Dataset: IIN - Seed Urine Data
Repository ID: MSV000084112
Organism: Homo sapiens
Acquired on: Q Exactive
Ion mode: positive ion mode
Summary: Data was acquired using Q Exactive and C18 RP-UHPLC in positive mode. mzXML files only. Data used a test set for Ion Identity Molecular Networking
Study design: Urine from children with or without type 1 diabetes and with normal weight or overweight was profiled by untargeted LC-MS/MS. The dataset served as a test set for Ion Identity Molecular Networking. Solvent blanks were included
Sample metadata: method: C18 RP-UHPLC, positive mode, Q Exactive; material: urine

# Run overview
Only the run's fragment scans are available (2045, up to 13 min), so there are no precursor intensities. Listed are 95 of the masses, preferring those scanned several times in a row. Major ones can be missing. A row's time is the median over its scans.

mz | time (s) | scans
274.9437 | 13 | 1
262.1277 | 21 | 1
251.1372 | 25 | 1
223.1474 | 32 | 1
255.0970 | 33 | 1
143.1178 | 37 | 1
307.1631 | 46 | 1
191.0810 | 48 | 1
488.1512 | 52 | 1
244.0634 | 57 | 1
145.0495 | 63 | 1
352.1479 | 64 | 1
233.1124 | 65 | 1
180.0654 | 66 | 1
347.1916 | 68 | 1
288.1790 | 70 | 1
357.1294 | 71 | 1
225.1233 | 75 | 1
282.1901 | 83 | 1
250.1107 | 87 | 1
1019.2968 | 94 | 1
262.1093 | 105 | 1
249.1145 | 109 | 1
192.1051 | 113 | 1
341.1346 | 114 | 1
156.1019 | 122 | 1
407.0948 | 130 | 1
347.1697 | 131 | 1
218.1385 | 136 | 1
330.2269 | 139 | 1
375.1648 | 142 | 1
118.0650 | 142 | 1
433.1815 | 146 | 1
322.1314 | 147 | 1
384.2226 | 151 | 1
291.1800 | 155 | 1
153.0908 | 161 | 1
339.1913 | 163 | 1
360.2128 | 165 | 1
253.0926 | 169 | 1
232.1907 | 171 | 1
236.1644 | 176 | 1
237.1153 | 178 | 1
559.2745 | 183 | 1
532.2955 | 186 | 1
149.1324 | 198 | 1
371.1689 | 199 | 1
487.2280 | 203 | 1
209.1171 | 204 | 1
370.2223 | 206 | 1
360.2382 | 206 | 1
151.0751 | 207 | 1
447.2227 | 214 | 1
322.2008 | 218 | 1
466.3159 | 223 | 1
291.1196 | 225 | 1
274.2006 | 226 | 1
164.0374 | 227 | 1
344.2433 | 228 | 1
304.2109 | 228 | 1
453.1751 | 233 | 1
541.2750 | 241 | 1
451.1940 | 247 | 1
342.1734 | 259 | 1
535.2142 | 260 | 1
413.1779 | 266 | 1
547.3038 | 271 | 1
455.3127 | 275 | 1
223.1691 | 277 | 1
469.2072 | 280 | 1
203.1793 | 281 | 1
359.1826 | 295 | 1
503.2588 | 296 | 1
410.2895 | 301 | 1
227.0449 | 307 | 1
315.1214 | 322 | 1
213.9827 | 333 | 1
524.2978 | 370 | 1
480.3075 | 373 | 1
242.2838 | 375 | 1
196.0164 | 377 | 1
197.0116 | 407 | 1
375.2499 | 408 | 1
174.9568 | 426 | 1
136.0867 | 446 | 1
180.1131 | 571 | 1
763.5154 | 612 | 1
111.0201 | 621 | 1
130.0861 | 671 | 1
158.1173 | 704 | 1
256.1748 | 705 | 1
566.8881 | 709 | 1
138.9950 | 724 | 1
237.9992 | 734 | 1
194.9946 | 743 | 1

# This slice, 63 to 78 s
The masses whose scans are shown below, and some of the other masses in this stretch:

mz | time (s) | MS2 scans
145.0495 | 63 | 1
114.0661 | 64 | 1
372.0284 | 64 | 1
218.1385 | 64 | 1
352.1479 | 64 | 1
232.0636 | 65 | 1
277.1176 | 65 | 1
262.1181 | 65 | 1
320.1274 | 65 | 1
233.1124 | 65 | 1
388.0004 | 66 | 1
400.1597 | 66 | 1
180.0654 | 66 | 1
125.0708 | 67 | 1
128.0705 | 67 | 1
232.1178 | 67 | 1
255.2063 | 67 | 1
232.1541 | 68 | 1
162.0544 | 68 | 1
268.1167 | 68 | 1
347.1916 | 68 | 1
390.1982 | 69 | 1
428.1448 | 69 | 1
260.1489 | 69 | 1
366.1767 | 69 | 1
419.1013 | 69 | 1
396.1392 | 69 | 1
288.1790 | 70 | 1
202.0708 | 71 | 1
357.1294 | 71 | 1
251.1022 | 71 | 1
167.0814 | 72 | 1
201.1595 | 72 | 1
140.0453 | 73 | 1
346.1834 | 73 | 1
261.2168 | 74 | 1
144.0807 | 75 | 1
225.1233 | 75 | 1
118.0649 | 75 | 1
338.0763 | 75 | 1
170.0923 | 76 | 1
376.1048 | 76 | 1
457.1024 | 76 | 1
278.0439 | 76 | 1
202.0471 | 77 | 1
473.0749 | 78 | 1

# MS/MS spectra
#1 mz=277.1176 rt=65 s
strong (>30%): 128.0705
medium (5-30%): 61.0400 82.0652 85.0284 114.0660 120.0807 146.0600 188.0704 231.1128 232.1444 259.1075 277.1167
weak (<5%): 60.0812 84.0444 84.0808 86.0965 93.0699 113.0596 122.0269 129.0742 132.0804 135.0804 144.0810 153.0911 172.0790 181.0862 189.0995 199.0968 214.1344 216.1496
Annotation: Tentative composition C14H17N2O4+. Estimated probability 0.83.
Fragment ions: m/z 277.1167 precursor | m/z 259.1075 C14H15N2O3+ (H2O lost) | m/z 231.1128 C13H15N2O2+ (CH2O2 lost) | m/z 199.0968 C10H15O4+ (C4H2N2 lost) | m/z 188.0704 C11H10NO2+ (C3H7NO2 lost) | m/z 181.0862 C10H13O3+ (C4H4N2O lost) | m/z 146.0600 C9H8NO+ | m/z 128.0705 C6H10NO2+ | m/z 120.0807 C8H10N+ | m/z 85.0284 C4H5O2+ | m/z 84.0808 C5H10N+ | m/z 82.0652 C5H8N+

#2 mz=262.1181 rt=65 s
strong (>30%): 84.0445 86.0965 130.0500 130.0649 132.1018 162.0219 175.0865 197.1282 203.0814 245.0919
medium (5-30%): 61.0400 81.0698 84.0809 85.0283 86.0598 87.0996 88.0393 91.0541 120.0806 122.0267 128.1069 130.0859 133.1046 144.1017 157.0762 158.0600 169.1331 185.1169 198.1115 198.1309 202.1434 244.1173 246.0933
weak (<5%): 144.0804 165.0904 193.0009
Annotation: Ion formula C13H16N3O3+; adduct and structure open. Estimated probability 0.98.
Fragment ions: m/z 245.0919 C13H13N2O3+ (NH3 lost) | m/z 203.0814 C11H11N2O2+ (C2H5NO lost) | m/z 175.0865 C10H11N2O+ (C3H5NO2 lost) | m/z 165.0904 C10H13O2+ (C3H3N3O lost) | m/z 158.0600 C10H8NO+ | m/z 157.0762 C10H9N2+ | m/z 144.0804 C10H10N+ | m/z 130.0859 C6H12NO2+ | m/z 130.0649 C9H8N+ | m/z 130.0500 C5H8NO3+ | m/z 120.0806 C8H10N+ | m/z 91.0541 C7H7+ | m/z 88.0393 C3H6NO2+ | m/z 86.0965 C5H12N+ | m/z 86.0598 C4H8NO+ | m/z 85.0283 C4H5O2+ | m/z 84.0809 C5H10N+ | m/z 84.0445 C4H6NO+ | m/z 81.0698 C6H9+

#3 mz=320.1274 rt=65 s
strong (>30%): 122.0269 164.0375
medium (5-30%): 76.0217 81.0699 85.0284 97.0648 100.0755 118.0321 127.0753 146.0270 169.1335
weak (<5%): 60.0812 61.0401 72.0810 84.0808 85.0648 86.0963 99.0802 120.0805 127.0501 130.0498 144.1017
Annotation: Tentative composition C12H22N3O5S+. Estimated probability 0.63.
Fragment ions: m/z 169.1335 C9H17N2O+ | m/z 164.0375 C5H10NO3S+ | m/z 146.0270 C5H8NO2S+ | m/z 127.0753 C7H11O2+ | m/z 122.0269 C3H8NO2S+ | m/z 118.0321 C4H8NOS+ | m/z 100.0755 C5H10NO+ | m/z 97.0648 C6H9O+ | m/z 85.0284 C4H5O2+ | m/z 81.0699 C6H9+ | m/z 76.0217 C2H6NS+

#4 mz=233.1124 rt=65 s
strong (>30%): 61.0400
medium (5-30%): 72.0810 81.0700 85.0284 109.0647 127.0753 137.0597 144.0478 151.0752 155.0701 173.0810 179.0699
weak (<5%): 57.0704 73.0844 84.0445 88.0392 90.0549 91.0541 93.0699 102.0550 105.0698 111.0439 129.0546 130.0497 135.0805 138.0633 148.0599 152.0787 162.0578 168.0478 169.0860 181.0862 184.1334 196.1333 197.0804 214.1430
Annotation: Fragments with one fitting formula: 155.0701 C8H11O3+, 127.0753 C7H11O2+, 85.0284 C4H5O2+, 81.0700 C6H9+, 72.0810 C4H10N+. Candidate ion formulas, none certain: C9H17N2O5+ 0.26.

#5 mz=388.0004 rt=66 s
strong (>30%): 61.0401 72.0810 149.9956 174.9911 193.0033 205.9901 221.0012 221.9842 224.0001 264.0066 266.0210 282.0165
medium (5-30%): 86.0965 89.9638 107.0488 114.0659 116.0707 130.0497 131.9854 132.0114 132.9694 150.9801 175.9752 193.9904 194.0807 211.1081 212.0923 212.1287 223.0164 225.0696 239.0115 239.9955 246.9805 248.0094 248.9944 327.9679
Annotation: Likely iron adduct ion: FeC18H10N3O4+. Estimated probability 0.78.

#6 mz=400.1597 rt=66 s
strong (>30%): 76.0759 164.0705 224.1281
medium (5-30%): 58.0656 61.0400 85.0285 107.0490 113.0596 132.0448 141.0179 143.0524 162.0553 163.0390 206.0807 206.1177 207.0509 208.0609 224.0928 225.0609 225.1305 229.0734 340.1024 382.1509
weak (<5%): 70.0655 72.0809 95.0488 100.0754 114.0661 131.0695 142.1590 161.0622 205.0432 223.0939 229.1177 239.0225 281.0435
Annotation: Likely formula C18H25NO9 ([M+H]+, ion C18H26NO9+). Estimated probability 0.93.
Fragment ions: m/z 382.1509 C18H24NO8+ (H2O lost) | m/z 340.1024 C15H18NO8+ (C3H8O lost) | m/z 225.0609 C7H13O8+ | m/z 224.1281 C12H18NO3+ | m/z 208.0609 C10H10NO4+ | m/z 206.1177 C12H16NO2+ | m/z 206.0807 C11H12NO3+ | m/z 164.0705 C9H10NO2+ | m/z 163.0390 C9H7O3+ | m/z 162.0553 C9H8NO2+ | m/z 141.0179 C6H5O4+ | m/z 132.0448 C8H6NO+ | m/z 131.0695 C6H11O3+ | m/z 113.0596 C6H9O2+ | m/z 107.0490 C7H7O+ | m/z 85.0285 C4H5O2+ | m/z 76.0759 C3H10NO+ | m/z 58.0656 C3H8N+

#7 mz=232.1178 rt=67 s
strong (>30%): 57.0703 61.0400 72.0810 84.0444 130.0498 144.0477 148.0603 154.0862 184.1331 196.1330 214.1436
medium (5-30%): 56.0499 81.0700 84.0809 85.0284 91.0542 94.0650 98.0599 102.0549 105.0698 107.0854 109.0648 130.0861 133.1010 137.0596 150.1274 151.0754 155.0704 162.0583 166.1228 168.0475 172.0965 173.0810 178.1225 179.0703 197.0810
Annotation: Likely formula C10H17NO5 ([M+H]+, ion C10H18NO5+). Estimated probability 0.98. Likely class: Carboxylic acids and derivatives.
Fragment ions: m/z 197.0810 C10H13O4+ (H2O + NH3 lost) | m/z 179.0703 C10H11O3+ (2 H2O + NH3 lost) | m/z 173.0810 C8H13O4+ (C2H5NO lost) | m/z 172.0965 C8H14NO3+ (C2H4O2 lost) | m/z 155.0704 C8H11O3+ (C2H7NO2 lost) | m/z 154.0862 C8H12NO2+ (C2H6O3 lost) | m/z 151.0754 C9H11O2+ | m/z 148.0603 C5H10NO4+ (C5H8O lost) | m/z 137.0596 C8H9O2+ | m/z 130.0861 C6H12NO2+ | m/z 130.0498 C5H8NO3+ | m/z 109.0648 C7H9O+ | m/z 107.0854 C8H11+ | m/z 105.0698 C8H9+ | m/z 102.0549 C4H8NO2+ | m/z 98.0599 C5H8NO+ | m/z 94.0650 C6H8N+ | m/z 91.0542 C7H7+ | m/z 85.0284 C4H5O2+ | m/z 84.0809 C5H10N+ | m/z 84.0444 C4H6NO+ | m/z 81.0700 C6H9+ | m/z 72.0810 C4H10N+ | m/z 57.0703 C4H9+ | m/z 56.0499 C3H6N+
Structure candidates for C10H17NO5 [M+H]+, most likely first: 19% CC(C)CC(=O)NC(CCC(=O)O)C(=O)O | 10% 2-(2-methylbutanoylamino)pentanedioic acid, CCC(C)C(=O)NC(CCC(=O)O)C(=O)O | 71% other

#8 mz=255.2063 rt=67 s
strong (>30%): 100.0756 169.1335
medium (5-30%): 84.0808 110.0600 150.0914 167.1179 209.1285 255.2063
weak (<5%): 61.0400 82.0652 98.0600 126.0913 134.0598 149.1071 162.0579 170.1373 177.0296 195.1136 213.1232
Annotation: Tentative composition C14H27N2O2+. Estimated probability 0.77.
Fragment ions: m/z 255.2063 precursor | m/z 169.1335 C9H17N2O+ (C5H10O lost) | m/z 167.1179 C9H15N2O+ (C5H12O lost) | m/z 126.0913 C7H12NO+ | m/z 110.0600 C6H8NO+ | m/z 100.0756 C5H10NO+ | m/z 84.0808 C5H10N+ | m/z 82.0652 C5H8N+

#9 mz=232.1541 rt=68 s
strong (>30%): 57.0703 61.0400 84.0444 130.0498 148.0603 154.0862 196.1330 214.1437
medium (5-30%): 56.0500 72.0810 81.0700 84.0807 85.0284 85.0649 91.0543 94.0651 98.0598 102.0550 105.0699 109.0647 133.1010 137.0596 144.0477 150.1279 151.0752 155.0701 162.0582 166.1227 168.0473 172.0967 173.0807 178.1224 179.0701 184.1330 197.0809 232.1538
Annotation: Ion formula C11H22NO4+; adduct and structure open. Estimated probability 0.99. Likely class: Carboxylic acids and derivatives.
Fragment ions: m/z 232.1538 precursor | m/z 214.1437 C11H20NO3+ (H2O lost) | m/z 196.1330 C11H18NO2+ (2 H2O lost) | m/z 184.1330 C10H18NO2+ (CH4O2 lost) | m/z 178.1224 C11H16NO+ (3 H2O lost) | m/z 173.0807 C8H13O4+ (C3H9N lost) | m/z 172.0967 C8H14NO3+ (C3H8O lost) | m/z 166.1227 C10H16NO+ | m/z 155.0701 C8H11O3+ | m/z 154.0862 C8H12NO2+ | m/z 151.0752 C9H11O2+ | m/z 150.1279 C10H16N+ | m/z 148.0603 C5H10NO4+ (C6H12 lost) | m/z 137.0596 C8H9O2+ | m/z 133.1010 C10H13+ | m/z 130.0498 C5H8NO3+ | m/z 109.0647 C7H9O+ | m/z 105.0699 C8H9+ | m/z 102.0550 C4H8NO2+ | m/z 98.0598 C5H8NO+ | m/z 94.0651 C6H8N+ | m/z 91.0543 C7H7+ | m/z 85.0649 C5H9O+ | m/z 85.0284 C4H5O2+ | m/z 84.0807 C5H10N+ | m/z 84.0444 C4H6NO+ | m/z 81.0700 C6H9+ | m/z 72.0810 C4H10N+ | m/z 57.0703 C4H9+ | m/z 56.0500 C3H6N+

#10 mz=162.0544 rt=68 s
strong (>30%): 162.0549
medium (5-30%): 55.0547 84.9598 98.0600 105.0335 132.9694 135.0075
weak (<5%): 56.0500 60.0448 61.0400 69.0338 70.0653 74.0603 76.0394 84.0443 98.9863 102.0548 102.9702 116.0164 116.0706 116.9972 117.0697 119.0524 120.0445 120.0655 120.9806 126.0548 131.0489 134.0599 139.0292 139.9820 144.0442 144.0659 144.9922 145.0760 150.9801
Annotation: Tentative composition C9H8NO2+. This scan alone may not settle the call.

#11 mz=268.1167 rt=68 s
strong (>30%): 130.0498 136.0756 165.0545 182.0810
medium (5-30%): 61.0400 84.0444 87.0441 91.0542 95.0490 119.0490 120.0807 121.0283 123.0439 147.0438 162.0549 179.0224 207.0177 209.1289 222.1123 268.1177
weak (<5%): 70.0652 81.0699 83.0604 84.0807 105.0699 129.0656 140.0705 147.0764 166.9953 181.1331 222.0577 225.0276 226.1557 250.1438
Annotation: Tentatively O=C(CCCO)NC(Cc1ccc(O)cc1)C(=O)O or a related isomer (C13H17NO5, [M+H]+). Estimated probability 0.51.
Fragment ions: m/z 268.1177 precursor | m/z 222.1123 C12H16NO3+ (CH2O2 lost) | m/z 182.0810 C9H12NO3+ (C4H6O2 lost) | m/z 165.0545 C9H9O3+ | m/z 162.0549 C9H8NO2+ | m/z 147.0438 C9H7O2+ | m/z 140.0705 C7H10NO2+ | m/z 136.0756 C8H10NO+ | m/z 130.0498 C5H8NO3+ | m/z 123.0439 C7H7O2+ | m/z 121.0283 C7H5O2+ | m/z 120.0807 C8H10N+ | m/z 119.0490 C8H7O+ | m/z 95.0490 C6H7O+ | m/z 91.0542 C7H7+ | m/z 87.0441 C4H7O2+ | m/z 84.0444 C4H6NO+

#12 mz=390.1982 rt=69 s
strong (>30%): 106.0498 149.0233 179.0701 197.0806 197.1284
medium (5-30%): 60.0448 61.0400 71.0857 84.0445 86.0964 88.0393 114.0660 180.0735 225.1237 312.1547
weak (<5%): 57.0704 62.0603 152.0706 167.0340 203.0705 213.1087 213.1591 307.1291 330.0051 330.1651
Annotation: Fragments with one fitting formula: 114.0660 C4H8N3O+, 106.0498 C3H8NO3+, 88.0393 C3H6NO2+, 86.0964 C5H12N+, 84.0445 C4H6NO+, 71.0857 C5H11+, 60.0448 C2H6NO+. Commonly read as 86.0964 (leucine or isoleucine immonium), though other structures fit.

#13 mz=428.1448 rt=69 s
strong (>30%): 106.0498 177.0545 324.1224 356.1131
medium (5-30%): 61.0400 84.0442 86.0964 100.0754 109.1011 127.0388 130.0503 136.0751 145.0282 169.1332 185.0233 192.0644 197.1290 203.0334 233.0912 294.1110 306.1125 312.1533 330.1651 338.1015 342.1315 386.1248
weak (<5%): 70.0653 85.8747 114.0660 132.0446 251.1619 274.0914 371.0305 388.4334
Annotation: Candidate ion formulas, none certain: C21H22N3O7+ 0.76. The first would be C21H21N3O7 as [M+H]+. If C21H22N3O7+: assigned product ions: 386.1248 C20H20NO7+, 356.1131 C19H18NO6+, 338.1015 C19H16NO5+, 324.1224 C19H18NO4+, 306.1125 C19H16NO3+, 294.1110 C18H16NO3+, 274.0914 C11H16NO7+, 233.0912 C12H13N2O3+, 203.0334 C11H7O4+, 177.0545 C10H9O3+, 145.0282 C9H5O2+, 136.0751 C8H10NO+, 130.0503 C5H8NO3+, 127.0388 C6H7O3+, 114.0660 C4H8N3O+, 109.1011 C8H13+, 106.0498 C3H8NO3+, 100.0754 C5H10NO+, 86.0964 C5H12N+, 84.0442 C4H6NO+.

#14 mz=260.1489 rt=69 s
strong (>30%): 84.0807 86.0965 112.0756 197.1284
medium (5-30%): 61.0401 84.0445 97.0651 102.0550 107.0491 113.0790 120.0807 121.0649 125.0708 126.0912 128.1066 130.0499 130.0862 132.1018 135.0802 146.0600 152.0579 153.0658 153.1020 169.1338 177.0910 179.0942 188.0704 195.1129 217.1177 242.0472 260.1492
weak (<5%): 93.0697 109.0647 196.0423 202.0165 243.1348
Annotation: Likely formula C12H21NO5 ([M+H]+, ion C12H22NO5+). This scan alone may not settle the call. Estimated probability 0.75.
Fragment ions: m/z 260.1492 precursor | m/z 177.0910 C11H13O2+ | m/z 146.0600 C9H8NO+ | m/z 135.0802 C9H11O+ | m/z 132.1018 C6H14NO2+ | m/z 130.0862 C6H12NO2+ | m/z 130.0499 C5H8NO3+ | m/z 128.1066 C7H14NO+ | m/z 126.0912 C7H12NO+ | m/z 121.0649 C8H9O+ | m/z 120.0807 C8H10N+ | m/z 112.0756 C6H10NO+ | m/z 109.0647 C7H9O+ | m/z 107.0491 C7H7O+ | m/z 102.0550 C4H8NO2+ | m/z 97.0651 C6H9O+ | m/z 93.0697 C7H9+ | m/z 86.0965 C5H12N+ | m/z 84.0807 C5H10N+ | m/z 84.0445 C4H6NO+

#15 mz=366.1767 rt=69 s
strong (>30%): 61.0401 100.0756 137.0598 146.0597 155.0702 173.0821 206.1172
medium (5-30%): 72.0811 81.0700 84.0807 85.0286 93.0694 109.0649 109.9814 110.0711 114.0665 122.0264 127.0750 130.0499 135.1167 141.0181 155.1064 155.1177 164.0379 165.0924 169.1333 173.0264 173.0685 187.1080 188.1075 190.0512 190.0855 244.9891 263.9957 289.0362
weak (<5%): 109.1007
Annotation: Fragments with one fitting formula: 173.0821 C9H9N4+, 169.1333 C9H17N2O+, 155.1177 C8H15N2O+, 155.1064 C9H15O2+, 155.0702 C8H11O3+, 135.1167 C10H15+, 130.0499 C5H8NO3+, 110.0711 C5H8N3+, 109.0649 C7H9O+, 100.0756 C5H10NO+, 93.0694 C7H9+, 85.0286 C4H5O2+, 84.0807 C5H10N+, 81.0700 C6H9+, 72.0811 C4H10N+. Candidate ion formulas, none certain: C16H24N5O5+ 0.22.

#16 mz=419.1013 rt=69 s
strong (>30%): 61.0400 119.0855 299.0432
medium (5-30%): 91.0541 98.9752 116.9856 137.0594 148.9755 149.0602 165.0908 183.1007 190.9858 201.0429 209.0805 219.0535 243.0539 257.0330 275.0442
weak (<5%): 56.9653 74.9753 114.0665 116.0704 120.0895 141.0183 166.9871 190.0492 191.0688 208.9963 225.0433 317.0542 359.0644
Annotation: Fragments with one fitting formula: 119.0855 C9H11+, 91.0541 C7H7+.

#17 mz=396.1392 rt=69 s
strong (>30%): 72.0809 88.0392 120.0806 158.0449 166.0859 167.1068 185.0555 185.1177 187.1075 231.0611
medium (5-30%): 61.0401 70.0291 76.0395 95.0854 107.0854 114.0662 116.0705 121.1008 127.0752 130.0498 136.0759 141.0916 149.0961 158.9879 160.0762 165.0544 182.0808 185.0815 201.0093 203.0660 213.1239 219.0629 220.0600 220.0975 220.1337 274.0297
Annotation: Likely formula C17H21N3O8 ([M+H]+, ion C17H22N3O8+). Estimated probability 0.98.
Fragment ions: m/z 274.0297 C8H8N3O8+ | m/z 231.0611 C8H11N2O6+ | m/z 220.1337 C13H18NO2+ | m/z 220.0975 C12H14NO3+ | m/z 220.0600 C11H10NO4+ | m/z 219.0629 C10H9N3O3+• | m/z 213.1239 C10H17N2O3+ | m/z 203.0660 C7H11N2O5+ | m/z 187.1075 C8H15N2O3+ | m/z 185.1177 C10H17O3+ | m/z 185.0815 C9H13O4+ | m/z 185.0555 C7H9N2O4+ | m/z 182.0808 C9H12NO3+ | m/z 167.1068 C10H15O2+ | m/z 166.0859 C9H12NO2+ | m/z 165.0544 C9H9O3+ | m/z 160.0762 C10H10NO+ | m/z 158.0449 C6H8NO4+ | m/z 149.0961 C10H13O+ | m/z 141.0916 C8H13O2+ | m/z 136.0759 C8H10NO+ | m/z 130.0498 C5H8NO3+ | m/z 127.0752 C7H11O2+ | m/z 121.1008 C9H13+ | m/z 120.0806 C8H10N+ | m/z 116.0705 C5H10NO2+ | m/z 114.0662 C4H8N3O+ | m/z 107.0854 C8H11+ | m/z 95.0854 C7H11+ | m/z 88.0392 C3H6NO2+ | m/z 76.0395 C2H6NO2+ | m/z 72.0809 C4H10N+ | m/z 70.0291 C3H4NO+
Structure candidates for C17H21N3O8 [M+H]+, most likely first: 49% Asp-Asp-Phe, NC(CC(=O)O)C(=O)NC(CC(=O)O)C(=O)NC(Cc1ccccc1)C(=O)O | 51% other

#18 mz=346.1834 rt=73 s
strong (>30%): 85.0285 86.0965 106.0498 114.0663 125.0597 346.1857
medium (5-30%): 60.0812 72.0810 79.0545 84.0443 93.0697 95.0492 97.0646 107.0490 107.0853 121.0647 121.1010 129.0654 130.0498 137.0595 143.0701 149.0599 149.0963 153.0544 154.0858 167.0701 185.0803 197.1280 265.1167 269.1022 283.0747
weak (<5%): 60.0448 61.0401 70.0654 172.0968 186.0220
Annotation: Tentative composition C16H28NO7+. Estimated probability 0.58.
Fragment ions: m/z 346.1857 precursor | m/z 269.1022 C13H17O6+ | m/z 185.0803 C9H13O4+ | m/z 172.0968 C8H14NO3+ | m/z 167.0701 C9H11O3+ | m/z 154.0858 C8H12NO2+ | m/z 153.0544 C8H9O3+ | m/z 149.0963 C10H13O+ | m/z 149.0599 C9H9O2+ | m/z 143.0701 C7H11O3+ | m/z 137.0595 C8H9O2+ | m/z 130.0498 C5H8NO3+ | m/z 125.0597 C7H9O2+ | m/z 121.1010 C9H13+ | m/z 121.0647 C8H9O+ | m/z 107.0853 C8H11+ | m/z 107.0490 C7H7O+ | m/z 106.0498 C3H8NO3+ | m/z 97.0646 C6H9O+ | m/z 95.0492 C6H7O+ | m/z 93.0697 C7H9+ | m/z 86.0965 C5H12N+ | m/z 85.0285 C4H5O2+ | m/z 84.0443 C4H6NO+ | m/z 79.0545 C6H7+ | m/z 72.0810 C4H10N+ | m/z 70.0654 C4H8N+ | m/z 60.0812 C3H10N+ | m/z 60.0448 C2H6NO+

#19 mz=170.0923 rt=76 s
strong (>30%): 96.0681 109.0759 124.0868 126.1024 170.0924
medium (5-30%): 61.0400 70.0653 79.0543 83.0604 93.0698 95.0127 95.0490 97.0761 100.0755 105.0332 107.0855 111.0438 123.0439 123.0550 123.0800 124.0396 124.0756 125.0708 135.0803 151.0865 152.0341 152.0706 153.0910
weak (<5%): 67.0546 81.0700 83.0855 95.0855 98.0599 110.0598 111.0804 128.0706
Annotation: Likely formula C7H11N3O2 ([M+H]+, ion C7H12N3O2+). Estimated probability 0.96.
Fragment ions: m/z 170.0924 precursor | m/z 128.0706 C6H10NO2+ (CH2N2 lost) | m/z 126.1024 C6H12N3+ (CO2 lost) | m/z 125.0708 C6H9N2O+ (CH3NO lost) | m/z 124.0868 C6H10N3+ (CH2O2 lost) | m/z 124.0396 C6H6NO2+ (CH6N2 lost) | m/z 123.0550 C6H7N2O+ (CH5NO lost) | m/z 111.0438 C6H7O2+ (CH5N3 lost) | m/z 110.0598 C6H8NO+ (CH4N2O lost) | m/z 109.0759 C6H9N2+ (CH3NO2 lost) | m/z 100.0755 C5H10NO+ (C2H2N2O lost) | m/z 98.0599 C5H8NO+ (C2H4N2O lost) | m/z 97.0761 C5H9N2+ (C2H3NO2 lost) | m/z 95.0490 C6H7O+ (CH5N3O lost) | m/z 95.0127 C5H3O2+ (C2H9N3 lost) | m/z 83.0855 C6H11+ (CHN3O2 lost) | m/z 83.0604 C4H7N2+ (C3H5NO2 lost) | m/z 81.0700 C6H9+ (CH3N3O2 lost) | m/z 79.0543 C6H7+ (CH5N3O2 lost) | m/z 70.0653 C4H8N+ | m/z 67.0546 C5H7+
Structure candidates for C7H11N3O2 [M+H]+, most likely first: 43% 3-methylhistidine, Cn1cncc1CC(N)C(=O)O | 11% 1-Methyl-L-histidine, Cn1cnc(CC(N)C(=O)O)c1 | 46% other

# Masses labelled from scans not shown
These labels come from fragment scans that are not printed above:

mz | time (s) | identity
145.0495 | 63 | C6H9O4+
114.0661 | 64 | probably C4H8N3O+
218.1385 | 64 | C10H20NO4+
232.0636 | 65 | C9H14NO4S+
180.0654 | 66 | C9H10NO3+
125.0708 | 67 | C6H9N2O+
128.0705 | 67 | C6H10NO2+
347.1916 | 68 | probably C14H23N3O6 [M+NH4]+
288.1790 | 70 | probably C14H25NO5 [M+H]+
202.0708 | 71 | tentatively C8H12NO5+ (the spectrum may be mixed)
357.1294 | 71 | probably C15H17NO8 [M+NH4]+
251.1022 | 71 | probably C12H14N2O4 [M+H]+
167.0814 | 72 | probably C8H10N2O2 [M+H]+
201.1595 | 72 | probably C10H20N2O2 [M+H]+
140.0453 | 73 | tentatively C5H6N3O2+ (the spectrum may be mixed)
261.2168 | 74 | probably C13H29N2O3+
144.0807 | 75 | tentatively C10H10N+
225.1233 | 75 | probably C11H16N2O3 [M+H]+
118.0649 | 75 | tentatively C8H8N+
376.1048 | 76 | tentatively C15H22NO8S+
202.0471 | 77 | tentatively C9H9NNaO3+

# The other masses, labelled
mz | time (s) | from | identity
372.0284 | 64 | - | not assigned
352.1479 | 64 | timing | probably [M+Na]+ of the molecule that gives 347.1916 (C14H23N3O6)
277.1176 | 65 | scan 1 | tentatively C14H17N2O4+
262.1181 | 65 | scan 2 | C13H16N3O3+
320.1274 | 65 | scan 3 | tentatively C12H22N3O5S+
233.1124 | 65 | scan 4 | not assigned
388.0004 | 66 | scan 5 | probably an iron adduct ion
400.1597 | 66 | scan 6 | probably C18H25NO9 [M+H]+
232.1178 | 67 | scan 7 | probably C10H17NO5 [M+H]+
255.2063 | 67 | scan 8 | tentatively C14H27N2O2+
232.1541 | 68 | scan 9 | C11H22NO4+
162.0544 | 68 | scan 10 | tentatively C9H8NO2+
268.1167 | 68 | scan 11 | tentatively O=C(CCCO)NC(Cc1ccc(O)cc1)C(=O)O or an isomer, C13H17NO5 [M+H]+
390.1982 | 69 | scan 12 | not assigned
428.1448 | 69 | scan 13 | not assigned
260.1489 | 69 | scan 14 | probably C12H21NO5 [M+H]+
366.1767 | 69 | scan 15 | not assigned
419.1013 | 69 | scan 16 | not assigned
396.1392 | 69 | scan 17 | probably C17H21N3O8 [M+H]+
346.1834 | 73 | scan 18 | tentatively C16H28NO7+
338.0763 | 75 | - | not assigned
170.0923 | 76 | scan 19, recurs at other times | probably C7H11N3O2 [M+H]+ (perhaps background, or a peak's tail)
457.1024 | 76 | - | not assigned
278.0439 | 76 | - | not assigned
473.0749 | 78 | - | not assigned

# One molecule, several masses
- At 68 s, 2 masses probably come from one molecule, C14H23N3O6: 347.1916 [M+NH4]+ and 352.1479 [M+Na]+.